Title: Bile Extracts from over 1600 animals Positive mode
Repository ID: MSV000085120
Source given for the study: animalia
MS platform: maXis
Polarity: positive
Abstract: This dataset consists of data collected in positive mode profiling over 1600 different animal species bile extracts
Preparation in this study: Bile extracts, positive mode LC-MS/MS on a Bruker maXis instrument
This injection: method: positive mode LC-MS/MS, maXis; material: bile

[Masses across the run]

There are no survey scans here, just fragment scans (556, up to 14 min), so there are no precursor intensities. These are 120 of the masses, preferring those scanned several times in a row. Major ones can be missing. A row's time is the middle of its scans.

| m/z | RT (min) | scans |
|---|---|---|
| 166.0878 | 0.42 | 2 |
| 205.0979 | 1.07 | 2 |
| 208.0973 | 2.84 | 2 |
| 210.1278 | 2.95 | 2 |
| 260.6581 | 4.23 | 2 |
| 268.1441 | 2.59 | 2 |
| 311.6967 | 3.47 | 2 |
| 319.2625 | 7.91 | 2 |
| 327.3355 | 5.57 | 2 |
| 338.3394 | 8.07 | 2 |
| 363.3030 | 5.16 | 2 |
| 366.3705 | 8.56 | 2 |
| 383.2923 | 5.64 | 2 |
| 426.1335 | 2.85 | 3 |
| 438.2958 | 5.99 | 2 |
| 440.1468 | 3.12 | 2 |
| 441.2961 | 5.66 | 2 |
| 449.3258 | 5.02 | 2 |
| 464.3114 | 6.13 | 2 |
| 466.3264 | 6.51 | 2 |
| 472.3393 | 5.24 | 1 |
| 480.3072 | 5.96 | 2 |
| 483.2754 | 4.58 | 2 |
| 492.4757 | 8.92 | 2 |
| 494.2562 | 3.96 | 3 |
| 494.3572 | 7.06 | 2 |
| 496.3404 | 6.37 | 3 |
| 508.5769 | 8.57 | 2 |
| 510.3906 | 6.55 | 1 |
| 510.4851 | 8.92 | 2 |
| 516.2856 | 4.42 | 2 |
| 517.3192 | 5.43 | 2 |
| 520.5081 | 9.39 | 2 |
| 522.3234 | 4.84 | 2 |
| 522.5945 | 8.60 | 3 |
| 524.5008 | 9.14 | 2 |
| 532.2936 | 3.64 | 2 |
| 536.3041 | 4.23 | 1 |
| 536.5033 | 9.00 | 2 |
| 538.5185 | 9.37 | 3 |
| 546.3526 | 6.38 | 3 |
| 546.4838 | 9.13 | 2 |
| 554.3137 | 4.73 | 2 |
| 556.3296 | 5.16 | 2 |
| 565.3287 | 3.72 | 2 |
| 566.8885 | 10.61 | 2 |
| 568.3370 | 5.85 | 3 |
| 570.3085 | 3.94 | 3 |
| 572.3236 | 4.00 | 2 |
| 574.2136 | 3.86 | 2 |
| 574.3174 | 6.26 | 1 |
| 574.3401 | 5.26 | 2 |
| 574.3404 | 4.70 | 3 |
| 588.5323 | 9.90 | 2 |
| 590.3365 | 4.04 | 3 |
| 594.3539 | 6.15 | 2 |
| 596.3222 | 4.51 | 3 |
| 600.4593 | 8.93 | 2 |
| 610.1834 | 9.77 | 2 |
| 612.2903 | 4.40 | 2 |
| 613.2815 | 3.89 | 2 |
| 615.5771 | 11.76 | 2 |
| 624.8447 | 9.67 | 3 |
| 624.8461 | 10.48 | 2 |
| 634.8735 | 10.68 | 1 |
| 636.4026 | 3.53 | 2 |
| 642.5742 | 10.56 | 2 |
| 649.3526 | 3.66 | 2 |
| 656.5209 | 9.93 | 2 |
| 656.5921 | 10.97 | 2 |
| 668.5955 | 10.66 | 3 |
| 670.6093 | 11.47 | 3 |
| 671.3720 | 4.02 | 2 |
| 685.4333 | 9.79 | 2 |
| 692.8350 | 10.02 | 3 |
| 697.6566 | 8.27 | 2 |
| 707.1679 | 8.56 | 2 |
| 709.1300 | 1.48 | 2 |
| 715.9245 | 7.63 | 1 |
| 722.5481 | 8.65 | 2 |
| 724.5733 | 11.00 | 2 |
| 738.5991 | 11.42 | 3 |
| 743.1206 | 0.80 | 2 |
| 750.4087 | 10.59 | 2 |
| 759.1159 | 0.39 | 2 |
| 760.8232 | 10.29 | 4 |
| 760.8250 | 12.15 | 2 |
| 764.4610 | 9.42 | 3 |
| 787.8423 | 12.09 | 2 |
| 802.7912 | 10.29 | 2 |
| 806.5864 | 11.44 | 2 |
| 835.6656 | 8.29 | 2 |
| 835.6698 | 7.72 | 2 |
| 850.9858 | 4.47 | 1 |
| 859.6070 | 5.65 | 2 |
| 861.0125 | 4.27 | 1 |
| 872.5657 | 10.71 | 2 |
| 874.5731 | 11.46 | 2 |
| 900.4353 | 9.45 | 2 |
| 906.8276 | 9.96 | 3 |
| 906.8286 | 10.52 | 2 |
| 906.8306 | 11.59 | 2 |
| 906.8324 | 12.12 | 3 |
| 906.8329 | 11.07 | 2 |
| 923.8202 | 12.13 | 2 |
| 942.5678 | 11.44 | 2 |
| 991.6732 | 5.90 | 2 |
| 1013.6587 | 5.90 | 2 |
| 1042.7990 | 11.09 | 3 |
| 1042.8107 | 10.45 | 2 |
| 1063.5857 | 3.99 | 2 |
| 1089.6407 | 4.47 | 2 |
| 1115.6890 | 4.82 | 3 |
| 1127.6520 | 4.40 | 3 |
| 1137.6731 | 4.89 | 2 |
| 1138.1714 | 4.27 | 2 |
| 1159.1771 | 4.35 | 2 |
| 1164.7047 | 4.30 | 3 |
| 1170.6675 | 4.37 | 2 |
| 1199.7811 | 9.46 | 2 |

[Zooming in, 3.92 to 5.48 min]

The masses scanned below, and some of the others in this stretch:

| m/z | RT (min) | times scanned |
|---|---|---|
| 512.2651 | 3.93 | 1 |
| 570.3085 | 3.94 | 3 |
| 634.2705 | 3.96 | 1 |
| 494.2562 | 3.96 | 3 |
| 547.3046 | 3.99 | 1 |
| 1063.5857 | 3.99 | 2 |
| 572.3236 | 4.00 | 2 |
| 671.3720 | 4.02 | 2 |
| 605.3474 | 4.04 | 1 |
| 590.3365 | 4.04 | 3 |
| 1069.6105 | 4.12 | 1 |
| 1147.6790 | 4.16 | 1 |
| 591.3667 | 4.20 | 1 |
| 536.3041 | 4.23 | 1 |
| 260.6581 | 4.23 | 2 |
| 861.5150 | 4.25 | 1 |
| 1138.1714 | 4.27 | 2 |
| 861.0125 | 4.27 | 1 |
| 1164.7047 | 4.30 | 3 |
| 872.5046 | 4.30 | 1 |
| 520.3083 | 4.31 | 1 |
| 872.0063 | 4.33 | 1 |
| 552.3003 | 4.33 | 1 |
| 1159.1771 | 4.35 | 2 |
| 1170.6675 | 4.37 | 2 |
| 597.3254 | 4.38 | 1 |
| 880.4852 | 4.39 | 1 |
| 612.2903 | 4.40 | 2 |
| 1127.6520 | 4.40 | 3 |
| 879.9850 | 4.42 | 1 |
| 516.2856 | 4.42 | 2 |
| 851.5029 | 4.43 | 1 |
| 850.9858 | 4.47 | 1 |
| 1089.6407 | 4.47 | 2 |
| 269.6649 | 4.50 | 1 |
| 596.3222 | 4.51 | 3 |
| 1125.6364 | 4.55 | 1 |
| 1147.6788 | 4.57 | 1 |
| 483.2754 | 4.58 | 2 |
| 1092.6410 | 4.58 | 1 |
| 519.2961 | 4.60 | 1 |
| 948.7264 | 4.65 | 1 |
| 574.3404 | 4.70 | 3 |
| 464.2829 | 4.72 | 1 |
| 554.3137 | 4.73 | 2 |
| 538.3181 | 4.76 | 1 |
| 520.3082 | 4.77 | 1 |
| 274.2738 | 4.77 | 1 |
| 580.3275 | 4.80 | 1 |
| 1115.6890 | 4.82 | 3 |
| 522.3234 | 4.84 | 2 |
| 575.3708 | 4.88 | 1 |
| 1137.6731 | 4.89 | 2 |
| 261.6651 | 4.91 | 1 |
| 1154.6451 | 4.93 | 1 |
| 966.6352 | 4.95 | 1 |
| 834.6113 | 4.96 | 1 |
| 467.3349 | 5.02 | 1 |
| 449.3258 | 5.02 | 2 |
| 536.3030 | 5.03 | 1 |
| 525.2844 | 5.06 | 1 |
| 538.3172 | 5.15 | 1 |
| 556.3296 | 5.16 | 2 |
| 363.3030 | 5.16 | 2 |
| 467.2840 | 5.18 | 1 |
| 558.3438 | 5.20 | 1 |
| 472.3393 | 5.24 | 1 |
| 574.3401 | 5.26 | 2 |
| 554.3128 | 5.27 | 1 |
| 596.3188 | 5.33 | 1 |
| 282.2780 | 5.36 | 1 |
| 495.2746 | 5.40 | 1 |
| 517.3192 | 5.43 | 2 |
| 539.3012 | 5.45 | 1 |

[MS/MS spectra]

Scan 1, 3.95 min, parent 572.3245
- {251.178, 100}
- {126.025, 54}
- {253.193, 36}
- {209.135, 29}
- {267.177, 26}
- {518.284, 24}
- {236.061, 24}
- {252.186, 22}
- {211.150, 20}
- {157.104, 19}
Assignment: Best ion formula, uncertain: C29H50NO8S+. A better scan would help confirm this. Estimated probability 0.85.
Assigned peaks:
253.193 C19H25+
251.178 C19H23+
236.061 C8H14NO5S+
209.135 C13H21S+
157.104 C9H17S+

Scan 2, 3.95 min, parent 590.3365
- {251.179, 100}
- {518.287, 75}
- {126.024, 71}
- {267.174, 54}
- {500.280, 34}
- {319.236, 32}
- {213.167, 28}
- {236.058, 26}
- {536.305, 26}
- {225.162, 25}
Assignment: Ion C29H52NO9S+, likely [M+H]+ of C29H51NO9S; structure open. Estimated probability 0.85. Class: Steroids and steroid derivatives. A better scan would help confirm this.
Assigned peaks:
536.305 C29H46NO6S+
500.280 C29H42NO4S+
267.174 C19H23O+
251.179 C19H23+
236.058 C8H14NO5S+
225.162 C17H21+
213.167 C13H25S+
126.024 C2H8NO3S+

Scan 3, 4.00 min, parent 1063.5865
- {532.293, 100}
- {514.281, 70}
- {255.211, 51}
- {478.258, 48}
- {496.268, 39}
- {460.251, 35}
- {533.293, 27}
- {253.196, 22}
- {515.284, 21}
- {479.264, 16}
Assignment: Composition C52H91N2O16S2+; not identified further. Estimated probability 0.94. Class: Steroids and steroid derivatives.
Assigned peaks:
255.211 C19H27+
253.196 C19H25+

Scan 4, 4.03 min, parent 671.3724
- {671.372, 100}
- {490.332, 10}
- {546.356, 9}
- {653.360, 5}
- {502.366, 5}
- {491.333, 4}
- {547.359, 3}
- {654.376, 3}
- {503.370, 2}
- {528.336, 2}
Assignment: Mass differences fit H2O to 653.360. Formula candidates: C33H55N2O12+, score 0.18. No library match.

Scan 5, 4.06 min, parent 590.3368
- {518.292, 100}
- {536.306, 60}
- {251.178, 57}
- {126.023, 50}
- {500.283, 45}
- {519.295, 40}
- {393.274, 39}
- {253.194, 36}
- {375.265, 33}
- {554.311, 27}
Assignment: Ion C29H52NO9S+, likely [M+H]+ of C29H51NO9S; structure open. Estimated probability 0.90. Class: Steroids and steroid derivatives. A better scan would help confirm this.
Assigned peaks:
554.311 C29H48NO7S+
536.306 C29H46NO6S+
518.292 C29H44NO5S+
375.265 C27H35O+
253.194 C19H25+
251.178 C19H23+
126.023 C2H8NO3S+

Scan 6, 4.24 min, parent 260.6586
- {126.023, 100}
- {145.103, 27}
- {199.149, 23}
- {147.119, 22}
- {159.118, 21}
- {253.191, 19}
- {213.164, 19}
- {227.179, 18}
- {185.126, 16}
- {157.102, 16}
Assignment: No formula scored well. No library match.

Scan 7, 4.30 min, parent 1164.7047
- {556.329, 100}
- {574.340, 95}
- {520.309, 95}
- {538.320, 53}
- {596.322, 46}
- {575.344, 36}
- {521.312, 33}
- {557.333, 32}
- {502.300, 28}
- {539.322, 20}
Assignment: Best ion formula, uncertain: C58H106N3O16S2+. Another ion of the same compound would help confirm this. Some main peaks are unassigned, so the spectrum may be mixed.

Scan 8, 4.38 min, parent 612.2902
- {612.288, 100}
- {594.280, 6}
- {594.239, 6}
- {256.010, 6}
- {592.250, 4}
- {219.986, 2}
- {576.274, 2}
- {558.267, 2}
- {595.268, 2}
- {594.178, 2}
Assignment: Mass differences fit NH3 to 595.268, H2O to 594.280, 2 H2O to 576.274. No formula scored well. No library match.

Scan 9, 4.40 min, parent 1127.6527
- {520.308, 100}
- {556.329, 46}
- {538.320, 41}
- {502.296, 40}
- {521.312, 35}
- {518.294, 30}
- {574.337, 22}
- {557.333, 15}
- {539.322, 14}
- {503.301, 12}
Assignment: Best ion formula, uncertain: C60H96NaO18+. Another ion of the same compound would help confirm this. Some main peaks are unassigned, so the spectrum may be mixed.

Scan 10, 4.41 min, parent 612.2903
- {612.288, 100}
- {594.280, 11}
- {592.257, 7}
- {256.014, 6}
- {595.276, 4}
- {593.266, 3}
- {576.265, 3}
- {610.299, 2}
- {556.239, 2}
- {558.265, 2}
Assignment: Precursor ion composition C33H40F2N3O6+; no structure assigned.
Assigned peaks:
612.288 C33H40F2N3O6+ (precursor)
594.280 C33H38F2N3O5+
576.265 C33H36F2N3O4+
558.265 C31H38F2NO6+

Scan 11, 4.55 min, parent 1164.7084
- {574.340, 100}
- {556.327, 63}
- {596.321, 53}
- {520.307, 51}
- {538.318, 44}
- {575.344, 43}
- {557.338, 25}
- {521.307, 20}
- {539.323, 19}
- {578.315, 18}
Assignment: Composition C58H106N3O16S2+; not identified further. Another ion of the same compound would help confirm this. Some main peaks are unassigned, so the spectrum may be mixed.

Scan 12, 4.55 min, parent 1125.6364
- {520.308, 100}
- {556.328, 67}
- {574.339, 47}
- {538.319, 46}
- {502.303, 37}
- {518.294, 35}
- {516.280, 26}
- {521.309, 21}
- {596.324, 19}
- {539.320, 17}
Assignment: Best ion formula, uncertain: C52H100N2NaO18P2+. Another ion of the same compound would help confirm this. Some main peaks are unassigned, so the spectrum may be mixed.

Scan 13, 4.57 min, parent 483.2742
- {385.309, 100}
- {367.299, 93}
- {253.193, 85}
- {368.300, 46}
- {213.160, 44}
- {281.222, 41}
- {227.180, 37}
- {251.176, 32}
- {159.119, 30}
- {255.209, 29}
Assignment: Composition C26H43O6S+; not identified further. Estimated probability 1.00. Class: Steroids and steroid derivatives.
Assigned peaks:
385.309 C26H41O2+
255.209 C19H27+
253.193 C19H25+
227.180 C17H23+
159.119 C12H15+

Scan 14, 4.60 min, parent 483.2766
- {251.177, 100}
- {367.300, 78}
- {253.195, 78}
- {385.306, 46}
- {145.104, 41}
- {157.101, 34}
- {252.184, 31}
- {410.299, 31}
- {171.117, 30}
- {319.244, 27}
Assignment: Ion C26H43O6S+, likely [M+H-2H2O]+ of C26H46O8S; structure open. Estimated probability 0.88. Class: Steroids and steroid derivatives. A better scan would help confirm this.
Assigned peaks:
367.300 C23H43OS+
253.195 C19H25+
251.177 C19H23+
171.117 C13H15+
157.101 C12H13+
145.104 C8H17S+

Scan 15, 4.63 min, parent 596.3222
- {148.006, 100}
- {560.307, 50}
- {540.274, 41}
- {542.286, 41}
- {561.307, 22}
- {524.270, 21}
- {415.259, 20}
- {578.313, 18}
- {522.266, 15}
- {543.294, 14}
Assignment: [M+Na]+ of C29H51NO8S; a weak lead is CC(CCC(O)C(C)C(=O)NCCS(=O)(=O)O)C1CCC2C3C(O)CC4CC(O)CCC4(C)C3CC(O)C12C or something close to it. A better scan would help confirm this. Estimated probability 0.65.
Assigned peaks:
578.313 C29H49NNaO7S+
148.006 C4H6NO3S+
Chance of each structure for C29H51NO8S [M+Na]+:
CC(CCC(O)C(C)C(=O)NCCS(=O)(=O)O)C1CCC2C3C(O)CC4CC(O)CCC4(C)C3CC(O)C12C: 18%
none of these: 82%

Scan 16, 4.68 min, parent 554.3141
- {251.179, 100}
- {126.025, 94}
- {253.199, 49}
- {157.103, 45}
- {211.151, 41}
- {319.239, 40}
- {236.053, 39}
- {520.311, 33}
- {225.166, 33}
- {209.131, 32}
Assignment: Best ion formula, uncertain: C29H48NO7S+. Estimated probability 0.87. Class: Steroids and steroid derivatives.
Assigned peaks:
253.199 C16H29S+
251.179 C19H23+
236.053 C15H10NS+
211.151 C13H23S+
209.131 C16H17+
157.103 C9H17S+

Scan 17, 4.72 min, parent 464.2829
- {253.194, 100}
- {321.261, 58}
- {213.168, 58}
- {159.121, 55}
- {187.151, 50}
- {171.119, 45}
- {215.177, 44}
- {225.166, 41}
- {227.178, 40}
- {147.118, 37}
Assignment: [M+H-2H2O]+ of C26H45NO6S, probably Taurodeoxycholic acid, CC(CCC(=O)NCCS(=O)(=O)O)C1CCC2C3CCC4CC(O)CCC4(C)C3CC(O)C12C. Estimated probability 0.75. Class: Steroids and steroid derivatives. A better scan would help confirm this.
Assigned peaks:
253.194 C19H25+
227.178 C17H23+
213.168 C13H25S+
187.151 C11H23S+
159.121 C9H19S+
147.118 C11H15+
Chance of each structure:
Taurodeoxycholic acid, CC(CCC(=O)NCCS(=O)(=O)O)C1CCC2C3CCC4CC(O)CCC4(C)C3CC(O)C12C as [M+H-2H2O]+: 75%
CC(CCC(=O)NCCS(=O)(=O)O)C1CCC2C3CC=C4CC(O)CCC4(C)C3CCC12C as [M+H-H2O]+: 4%
CC(CCC(=O)NCCS(=O)(=O)O)C1CCC2C1C(C)CC1C2C(O)CC2CC(O)CCC21C as [M+H-2H2O]+: 3%
none of these: 18%

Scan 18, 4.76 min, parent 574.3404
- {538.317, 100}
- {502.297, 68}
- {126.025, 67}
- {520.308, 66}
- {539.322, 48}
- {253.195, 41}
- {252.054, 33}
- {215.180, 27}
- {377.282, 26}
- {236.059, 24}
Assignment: [M+H]+ of C29H51NO8S; probably CC(CCC(O)C(C)C(=O)NCCS(=O)(=O)O)C1CCC2C3C(O)CC4CC(O)CCC4(C)C3CC(O)C12C or a near isomer. Estimated probability 0.74. Class: Steroids and steroid derivatives.
Assigned peaks:
538.317 C29H48NO6S+
520.308 C29H46NO5S+
502.297 C29H44NO4S+
377.282 C27H37O+
253.195 C19H25+
252.054 C8H14NO6S+
236.059 C8H14NO5S+
215.180 C16H23+

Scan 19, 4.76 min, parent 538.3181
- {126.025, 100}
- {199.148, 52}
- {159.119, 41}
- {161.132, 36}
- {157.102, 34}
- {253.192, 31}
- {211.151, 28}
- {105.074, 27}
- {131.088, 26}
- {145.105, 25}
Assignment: Appears at about the same time as scan 18, and together they fit one molecule, C29H51NO8S, as [M+H]+ there and [M+H-2H2O]+ here. So this ion is probably C29H48NO6S+.
Assigned peaks:
211.151 C13H23S+
199.148 C15H19+
161.132 C12H17+
159.119 C9H19S+
157.102 C12H13+
145.105 C8H17S+
131.088 C7H15S+
105.074 C5H13S+

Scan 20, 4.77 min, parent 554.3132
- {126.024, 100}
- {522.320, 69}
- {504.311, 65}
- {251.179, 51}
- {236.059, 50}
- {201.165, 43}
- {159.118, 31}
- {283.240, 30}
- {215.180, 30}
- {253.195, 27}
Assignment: Best ion formula, uncertain: C29H48NO7S+. A better scan would help confirm this. Estimated probability 0.82.
Assigned peaks:
283.240 C21H31+
253.195 C19H25+
251.179 C19H23+
236.059 C8H14NO5S+
215.180 C16H23+
201.165 C15H21+
159.118 C12H15+

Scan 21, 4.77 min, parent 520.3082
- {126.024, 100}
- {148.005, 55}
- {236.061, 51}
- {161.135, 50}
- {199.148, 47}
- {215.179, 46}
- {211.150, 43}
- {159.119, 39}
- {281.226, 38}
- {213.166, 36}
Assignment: Formula candidates: C29H46NO5S+, score 0.30. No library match.

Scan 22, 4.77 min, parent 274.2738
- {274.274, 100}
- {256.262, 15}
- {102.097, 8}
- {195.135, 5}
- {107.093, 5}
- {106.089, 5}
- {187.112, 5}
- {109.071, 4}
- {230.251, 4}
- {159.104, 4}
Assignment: Best ion formula, uncertain: C16H36NO2+.

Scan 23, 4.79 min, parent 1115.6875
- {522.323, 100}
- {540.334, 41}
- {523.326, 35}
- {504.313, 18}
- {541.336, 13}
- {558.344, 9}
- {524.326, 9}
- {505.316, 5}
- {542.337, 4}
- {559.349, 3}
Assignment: Composition C58H103N2O14S2+; not identified further. Some main peaks are unassigned, so the spectrum may be mixed.

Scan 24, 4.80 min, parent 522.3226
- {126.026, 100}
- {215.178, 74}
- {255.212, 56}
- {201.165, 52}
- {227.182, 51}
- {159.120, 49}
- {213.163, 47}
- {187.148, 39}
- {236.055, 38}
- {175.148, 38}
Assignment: Ion C29H48NO5S+, likely [M+H-2H2O]+ of C29H51NO7S; structure open. Estimated probability 0.75. Class: Steroids and steroid derivatives.
Assigned peaks:
215.178 C16H23+
213.163 C16H21+
187.148 C14H19+
175.148 C13H19+
159.120 C9H19S+
Chance of each structure for C29H51NO7S [M+H-2H2O]+:
CC(CCC(O)C(C)C(=O)NCCS(=O)(=O)O)C1CCC2C3C(O)CC4CC(O)CCC4(C)C3CCC12C (in silico): 11%
none of these: 89%

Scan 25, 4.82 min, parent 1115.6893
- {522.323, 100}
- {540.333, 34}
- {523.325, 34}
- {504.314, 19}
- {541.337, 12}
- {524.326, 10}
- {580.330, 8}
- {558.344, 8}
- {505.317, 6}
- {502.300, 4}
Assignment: Elutes with scan 24, and together they fit one molecule, C29H51NO7S, as [M+H-2H2O]+ there and [2M+H]+ here. So this ion is probably C58H103N2O14S2+.

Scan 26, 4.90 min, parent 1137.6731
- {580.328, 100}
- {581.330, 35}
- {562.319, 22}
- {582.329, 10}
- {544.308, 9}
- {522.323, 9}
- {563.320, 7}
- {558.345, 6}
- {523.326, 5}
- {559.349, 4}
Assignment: Best ion formula, uncertain: C58H102N2NaO14S2+. Some main peaks are unassigned, so the spectrum may be mixed.

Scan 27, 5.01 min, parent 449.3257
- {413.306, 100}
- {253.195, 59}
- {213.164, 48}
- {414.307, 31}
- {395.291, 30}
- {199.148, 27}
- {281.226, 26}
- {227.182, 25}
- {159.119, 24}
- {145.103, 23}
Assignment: [M+H-H2O]+ of C27H46O6; probably CC(CCCC(CO)C(=O)O)C1CCC2C3C(O)CC4CC(O)CCC4(C)C3CC(O)C12C or a near isomer. Estimated probability 0.72. Class: Steroids and steroid derivatives.
Assigned peaks:
413.306 C27H41O3+
395.291 C27H39O2+
227.182 C17H23+
213.164 C16H21+
199.148 C15H19+
145.103 C11H13+

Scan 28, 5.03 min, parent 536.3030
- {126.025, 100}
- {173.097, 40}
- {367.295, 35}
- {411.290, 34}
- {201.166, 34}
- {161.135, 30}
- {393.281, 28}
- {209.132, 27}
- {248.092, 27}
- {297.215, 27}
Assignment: Best ion formula, uncertain: C29H46NO6S+. A better scan would help confirm this. Estimated probability 0.80.
Assigned peaks:
248.092 C13H14NO4+
209.132 C16H17+
173.097 C12H13O+
161.135 C9H21S+

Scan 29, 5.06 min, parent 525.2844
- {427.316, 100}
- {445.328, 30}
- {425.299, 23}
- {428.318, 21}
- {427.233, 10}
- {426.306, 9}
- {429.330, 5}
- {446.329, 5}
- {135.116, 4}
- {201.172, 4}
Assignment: Ion C26H46NaO7S+, likely [M+Na]+ of C26H46O7S; structure open. Estimated probability 0.88. Class: Steroids and steroid derivatives. A better scan would help confirm this.
Assigned peaks:
445.328 C26H46NaO4+
429.330 C26H46NaO3+
427.316 C26H44NaO3+

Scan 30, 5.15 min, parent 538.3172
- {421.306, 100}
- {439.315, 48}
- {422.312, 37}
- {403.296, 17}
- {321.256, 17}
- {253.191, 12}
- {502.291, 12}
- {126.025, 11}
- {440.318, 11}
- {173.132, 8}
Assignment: Best ion formula, uncertain: C29H48NO6S+. A better scan would help confirm this. Estimated probability 0.76.
Assigned peaks:
422.312 C25H44NO2S+
321.256 C24H33+
173.132 C13H17+

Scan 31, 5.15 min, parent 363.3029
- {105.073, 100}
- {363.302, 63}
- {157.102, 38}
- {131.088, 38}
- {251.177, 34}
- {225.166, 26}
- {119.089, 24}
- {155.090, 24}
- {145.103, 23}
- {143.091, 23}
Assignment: Best ion formula, uncertain: C27H39+. Possibly formed in the source. Some main peaks are unassigned, so the spectrum may be mixed.

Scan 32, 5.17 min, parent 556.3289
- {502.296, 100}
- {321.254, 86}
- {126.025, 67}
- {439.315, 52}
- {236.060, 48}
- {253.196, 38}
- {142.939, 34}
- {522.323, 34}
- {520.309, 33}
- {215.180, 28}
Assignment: Ion C29H50NO7S+, likely [M+H]+ of C29H49NO7S; structure open. Estimated probability 0.78. Class: Steroids and steroid derivatives. A better scan would help confirm this.
Assigned peaks:
520.309 C29H46NO5S+
502.296 C29H44NO4S+
236.060 C8H14NO5S+
215.180 C16H23+
Chance of each structure for C29H49NO7S [M+H]+:
CC(C(=O)CCC(C)C1CCC2C3C(O)CC4CC(O)CCC4(C)C3CCC12C)C(=O)NCCS(=O)(=O)O (in silico): 20%
none of these: 80%

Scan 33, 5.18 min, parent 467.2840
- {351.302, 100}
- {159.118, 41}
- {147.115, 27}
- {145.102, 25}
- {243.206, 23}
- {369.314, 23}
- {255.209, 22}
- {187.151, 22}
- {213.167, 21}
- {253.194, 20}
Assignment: Ion C26H43O5S+, likely [M+H-2H2O]+ of C26H46O7S; structure open. Estimated probability 0.80.
Assigned peaks:
369.314 C26H41O+
255.209 C19H27+
253.194 C19H25+
213.167 C13H25S+
187.151 C11H23S+
159.118 C12H15+
147.115 C11H15+
145.102 C11H13+

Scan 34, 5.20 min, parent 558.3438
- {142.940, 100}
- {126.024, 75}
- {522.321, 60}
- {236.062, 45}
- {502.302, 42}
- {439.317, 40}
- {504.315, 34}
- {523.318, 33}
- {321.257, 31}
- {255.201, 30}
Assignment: Composition C29H52NO7S+; not identified further.

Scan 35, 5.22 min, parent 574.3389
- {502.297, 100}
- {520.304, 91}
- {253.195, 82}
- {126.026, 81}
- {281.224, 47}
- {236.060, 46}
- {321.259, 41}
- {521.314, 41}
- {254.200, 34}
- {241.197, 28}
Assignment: [M+H]+ of C29H51NO8S; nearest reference CC(CCC(O)C(C)C(=O)NCCS(=O)(=O)O)C1CCC2C3C(O)CC4CC(O)CCC4(C)C3CC(O)C12C, or a close isomer.
Assigned peaks:
521.314 C26H49O8S+
520.304 C29H46NO5S+
502.297 C29H44NO4S+
321.259 C21H37S+
281.224 C21H29+
253.195 C19H25+
236.060 C8H14NO5S+

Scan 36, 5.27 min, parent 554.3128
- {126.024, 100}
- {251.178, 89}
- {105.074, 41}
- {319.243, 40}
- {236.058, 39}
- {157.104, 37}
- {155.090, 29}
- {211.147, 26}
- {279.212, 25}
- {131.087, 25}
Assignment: Composition C29H48NO7S+; not identified further. Estimated probability 0.95. Class: Steroids and steroid derivatives.
Assigned peaks:
319.243 C21H35S+
251.178 C19H23+
211.147 C16H19+
157.104 C9H17S+
155.090 C9H15S+
131.087 C10H11+
105.074 C5H13S+

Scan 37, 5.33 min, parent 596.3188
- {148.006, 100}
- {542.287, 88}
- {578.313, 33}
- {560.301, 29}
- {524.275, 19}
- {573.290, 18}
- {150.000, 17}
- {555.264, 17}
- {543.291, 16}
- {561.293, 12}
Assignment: Elutes with scan 35, and together they fit one molecule, C29H51NO8S, as [M+H]+ there and [M+Na]+ here. [M+Na]+ of C29H51NO8S; a weak lead is CC(CCC(O)C(C)C(=O)NCCS(=O)(=O)O)C1CCC2C3C(O)CC4CC(O)CCC4(C)C3CC(O)C12C or something close to it. Estimated probability 0.61.
Assigned peaks:
578.313 C29H49NNaO7S+
148.006 C4H6NO3S+
Chance of each structure for C29H51NO8S [M+Na]+:
CC(CCC(O)C(C)C(=O)NCCS(=O)(=O)O)C1CCC2C3C(O)CC4CC(O)CCC4(C)C3CC(O)C12C: 22%
none of these: 78%

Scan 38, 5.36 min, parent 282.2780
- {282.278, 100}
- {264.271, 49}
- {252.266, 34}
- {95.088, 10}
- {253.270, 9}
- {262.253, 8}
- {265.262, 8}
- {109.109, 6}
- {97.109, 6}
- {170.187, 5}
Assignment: Ion C18H36NO+, likely [M+H]+ of C18H35NO; structure open. A better scan would help confirm this. Estimated probability 0.76.
Assigned peaks:
282.278 C18H36NO+ (precursor)
264.271 C18H34N+
252.266 C17H34N+

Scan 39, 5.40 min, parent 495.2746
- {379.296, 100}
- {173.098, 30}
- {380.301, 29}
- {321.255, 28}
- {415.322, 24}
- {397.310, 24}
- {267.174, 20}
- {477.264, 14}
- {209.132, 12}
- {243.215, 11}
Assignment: Best ion formula, uncertain: C27H43O6S+. A better scan would help confirm this. Estimated probability 0.76.
Assigned peaks:
477.264 C27H41O5S+
415.322 C27H43O3+
397.310 C27H41O2+
321.255 C24H33+
267.174 C19H23O+
243.215 C15H31S+
209.132 C16H17+
173.098 C12H13O+

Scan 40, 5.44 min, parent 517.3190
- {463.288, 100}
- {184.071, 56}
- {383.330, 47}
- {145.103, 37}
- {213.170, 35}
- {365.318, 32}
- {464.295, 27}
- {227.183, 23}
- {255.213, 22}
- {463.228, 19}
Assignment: Mass differences fit 3 H2O to 463.288. No formula scored well. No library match. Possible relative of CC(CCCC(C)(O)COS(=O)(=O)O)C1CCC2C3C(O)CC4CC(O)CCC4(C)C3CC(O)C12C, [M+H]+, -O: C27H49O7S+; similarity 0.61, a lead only.

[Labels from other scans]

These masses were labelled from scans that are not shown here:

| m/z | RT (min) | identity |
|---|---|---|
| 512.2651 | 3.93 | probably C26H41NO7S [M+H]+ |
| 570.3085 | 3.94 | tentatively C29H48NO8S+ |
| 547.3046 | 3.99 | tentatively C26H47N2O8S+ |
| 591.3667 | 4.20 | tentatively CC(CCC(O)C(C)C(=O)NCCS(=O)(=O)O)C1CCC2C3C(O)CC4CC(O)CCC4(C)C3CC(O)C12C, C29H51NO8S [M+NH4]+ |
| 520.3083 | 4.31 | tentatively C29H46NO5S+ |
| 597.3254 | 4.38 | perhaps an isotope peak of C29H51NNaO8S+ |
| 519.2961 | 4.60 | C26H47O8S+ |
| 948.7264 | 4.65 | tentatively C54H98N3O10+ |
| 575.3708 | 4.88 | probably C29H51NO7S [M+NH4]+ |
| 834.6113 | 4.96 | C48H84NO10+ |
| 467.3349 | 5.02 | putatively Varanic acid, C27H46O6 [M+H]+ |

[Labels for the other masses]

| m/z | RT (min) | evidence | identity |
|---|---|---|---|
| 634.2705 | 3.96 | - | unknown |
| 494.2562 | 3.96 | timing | probably [M+H-H2O]+ of the molecule that gives 512.2651 (C26H41NO7S) |
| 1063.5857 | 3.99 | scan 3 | C52H91N2O16S2+ |
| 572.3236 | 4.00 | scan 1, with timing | probably [M+H-H2O]+ of the molecule that gives 590.3365 (C29H51NO9S) |
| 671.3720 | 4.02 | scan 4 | unknown |
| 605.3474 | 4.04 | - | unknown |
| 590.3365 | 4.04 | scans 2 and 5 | probably C29H51NO9S [M+H]+ |
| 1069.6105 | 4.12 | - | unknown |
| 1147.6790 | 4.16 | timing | probably [2M+H]+ of the molecule that gives 591.3667 (C29H51NO8S) |
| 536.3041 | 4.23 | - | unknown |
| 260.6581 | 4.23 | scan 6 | unknown |
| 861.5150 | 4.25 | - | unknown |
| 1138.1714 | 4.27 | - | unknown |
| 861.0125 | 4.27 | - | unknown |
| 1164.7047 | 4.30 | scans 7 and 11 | tentatively C58H106N3O16S2+ (the spectrum may be mixed) |
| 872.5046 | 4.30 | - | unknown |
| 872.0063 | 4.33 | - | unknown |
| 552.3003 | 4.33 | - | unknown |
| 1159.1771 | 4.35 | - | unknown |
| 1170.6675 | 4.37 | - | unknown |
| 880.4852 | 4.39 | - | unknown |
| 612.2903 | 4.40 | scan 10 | C33H40F2N3O6+ |
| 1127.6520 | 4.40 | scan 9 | tentatively C60H96NaO18+ (the spectrum may be mixed) |
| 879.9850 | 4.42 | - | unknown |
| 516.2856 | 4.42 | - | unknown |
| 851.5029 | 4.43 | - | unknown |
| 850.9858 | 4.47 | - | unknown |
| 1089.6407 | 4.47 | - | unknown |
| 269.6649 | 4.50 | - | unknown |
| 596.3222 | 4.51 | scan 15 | tentatively CC(CCC(O)C(C)C(=O)NCCS(=O)(=O)O)C1CCC2C3C(O)CC4CC(O)CCC4(C)C3CC(O)C12C or an isomer, C29H51NO8S [M+Na]+ |
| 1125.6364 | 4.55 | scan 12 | tentatively C52H100N2NaO18P2+ (the spectrum may be mixed) |
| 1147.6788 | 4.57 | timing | probably [2M+H]+ of the molecule that gives 596.3222 (C29H51NO8S) |
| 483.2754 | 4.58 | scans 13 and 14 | probably C26H46O8S [M+H-2H2O]+ |
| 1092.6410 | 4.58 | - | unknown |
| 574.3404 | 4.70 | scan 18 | likely CC(CCC(O)C(C)C(=O)NCCS(=O)(=O)O)C1CCC2C3C(O)CC4CC(O)CCC4(C)C3CC(O)C12C or an isomer, C29H51NO8S [M+H]+ |
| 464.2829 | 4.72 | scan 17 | likely Taurodeoxycholic acid, C26H45NO6S [M+H-2H2O]+ |
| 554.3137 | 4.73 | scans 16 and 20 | tentatively C29H48NO7S+ |
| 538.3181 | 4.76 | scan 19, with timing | probably [M+H-2H2O]+ of the molecule that gives 574.3404 (C29H51NO8S) |
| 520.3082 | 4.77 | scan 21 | unknown |
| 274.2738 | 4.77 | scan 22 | tentatively C16H36NO2+ |
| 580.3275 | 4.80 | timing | probably [M+Na]+ of the molecule that gives 575.3708 (C29H51NO7S) |
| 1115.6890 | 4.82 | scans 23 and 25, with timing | probably [2M+H]+ of the molecule that gives 575.3708 (C29H51NO7S) |
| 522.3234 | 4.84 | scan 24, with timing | probably [M+H-2H2O]+ of the molecule that gives 575.3708 (C29H51NO7S) |
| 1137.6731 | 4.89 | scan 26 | tentatively C58H102N2NaO14S2+ (the spectrum may be mixed) |
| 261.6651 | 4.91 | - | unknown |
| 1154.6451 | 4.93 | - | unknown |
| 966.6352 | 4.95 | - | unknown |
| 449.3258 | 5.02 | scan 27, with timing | likely CC(CCCC(CO)C(=O)O)C1CCC2C3C(O)CC4CC(O)CCC4(C)C3CC(O)C12C or an isomer, C27H46O6 [M+H-H2O]+, though it may just be [M+H-H2O]+ of the molecule that gives 467.3349 (putatively Varanic acid) |
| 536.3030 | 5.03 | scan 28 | tentatively C29H46NO6S+ |
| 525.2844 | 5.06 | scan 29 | probably C26H46O7S [M+Na]+ |
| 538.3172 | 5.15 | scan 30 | tentatively C29H48NO6S+ |
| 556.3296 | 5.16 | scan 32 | probably C29H49NO7S [M+H]+ |
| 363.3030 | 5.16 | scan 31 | tentatively C27H39+ (the spectrum may be mixed) |
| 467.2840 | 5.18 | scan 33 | probably C26H46O7S [M+H-2H2O]+ |
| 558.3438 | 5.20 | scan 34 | probably C29H52NO7S+ |
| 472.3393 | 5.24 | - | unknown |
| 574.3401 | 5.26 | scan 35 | tentatively CC(CCC(O)C(C)C(=O)NCCS(=O)(=O)O)C1CCC2C3C(O)CC4CC(O)CCC4(C)C3CC(O)C12C or an isomer, C29H51NO8S [M+H]+ |
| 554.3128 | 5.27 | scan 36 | C29H48NO7S+ |
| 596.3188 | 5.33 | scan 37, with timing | probably [M+Na]+ of the molecule that gives 574.3401 (C29H51NO8S) |
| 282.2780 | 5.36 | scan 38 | probably C18H35NO [M+H]+ |
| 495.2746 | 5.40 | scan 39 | tentatively C27H43O6S+ |
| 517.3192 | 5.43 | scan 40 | unknown |
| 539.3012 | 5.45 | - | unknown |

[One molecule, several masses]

- At 3.93 min, 2 masses probably come from one molecule, C26H41NO7S: 512.2651 [M+H]+ and 494.2562 [M+H-H2O]+.
- At 4.04 min, 2 masses probably come from one molecule, C29H51NO9S: 590.3365 [M+H]+ and 572.3236 [M+H-H2O]+.
- At 4.20 min, 2 masses probably come from one molecule, tentatively CC(CCC(O)C(C)C(=O)NCCS(=O)(=O)O)C1CCC2C3C(O)CC4CC(O)CCC4(C)C3CC(O)C12C (C29H51NO8S): 591.3667 [M+NH4]+ and 1147.6790 [2M+H]+.
- At 4.51 min, 2 masses probably come from one molecule, tentatively CC(CCC(O)C(C)C(=O)NCCS(=O)(=O)O)C1CCC2C3C(O)CC4CC(O)CCC4(C)C3CC(O)C12C or an isomer (C29H51NO8S): 596.3222 [M+Na]+ and 1147.6788 [2M+H]+.
- At 4.70 min, 2 masses probably come from one molecule, likely CC(CCC(O)C(C)C(=O)NCCS(=O)(=O)O)C1CCC2C3C(O)CC4CC(O)CCC4(C)C3CC(O)C12C or an isomer (C29H51NO8S): 574.3404 [M+H]+ and 538.3181 [M+H-2H2O]+.
- At 4.88 min, 4 masses probably come from one molecule, C29H51NO7S: 575.3708 [M+NH4]+, 580.3275 [M+Na]+, 522.3234 [M+H-2H2O]+ and 1115.6890 [2M+H]+.
- At 5.26 min, 2 masses probably come from one molecule, tentatively CC(CCC(O)C(C)C(=O)NCCS(=O)(=O)O)C1CCC2C3C(O)CC4CC(O)CCC4(C)C3CC(O)C12C or an isomer (C29H51NO8S): 574.3401 [M+H]+ and 596.3188 [M+Na]+.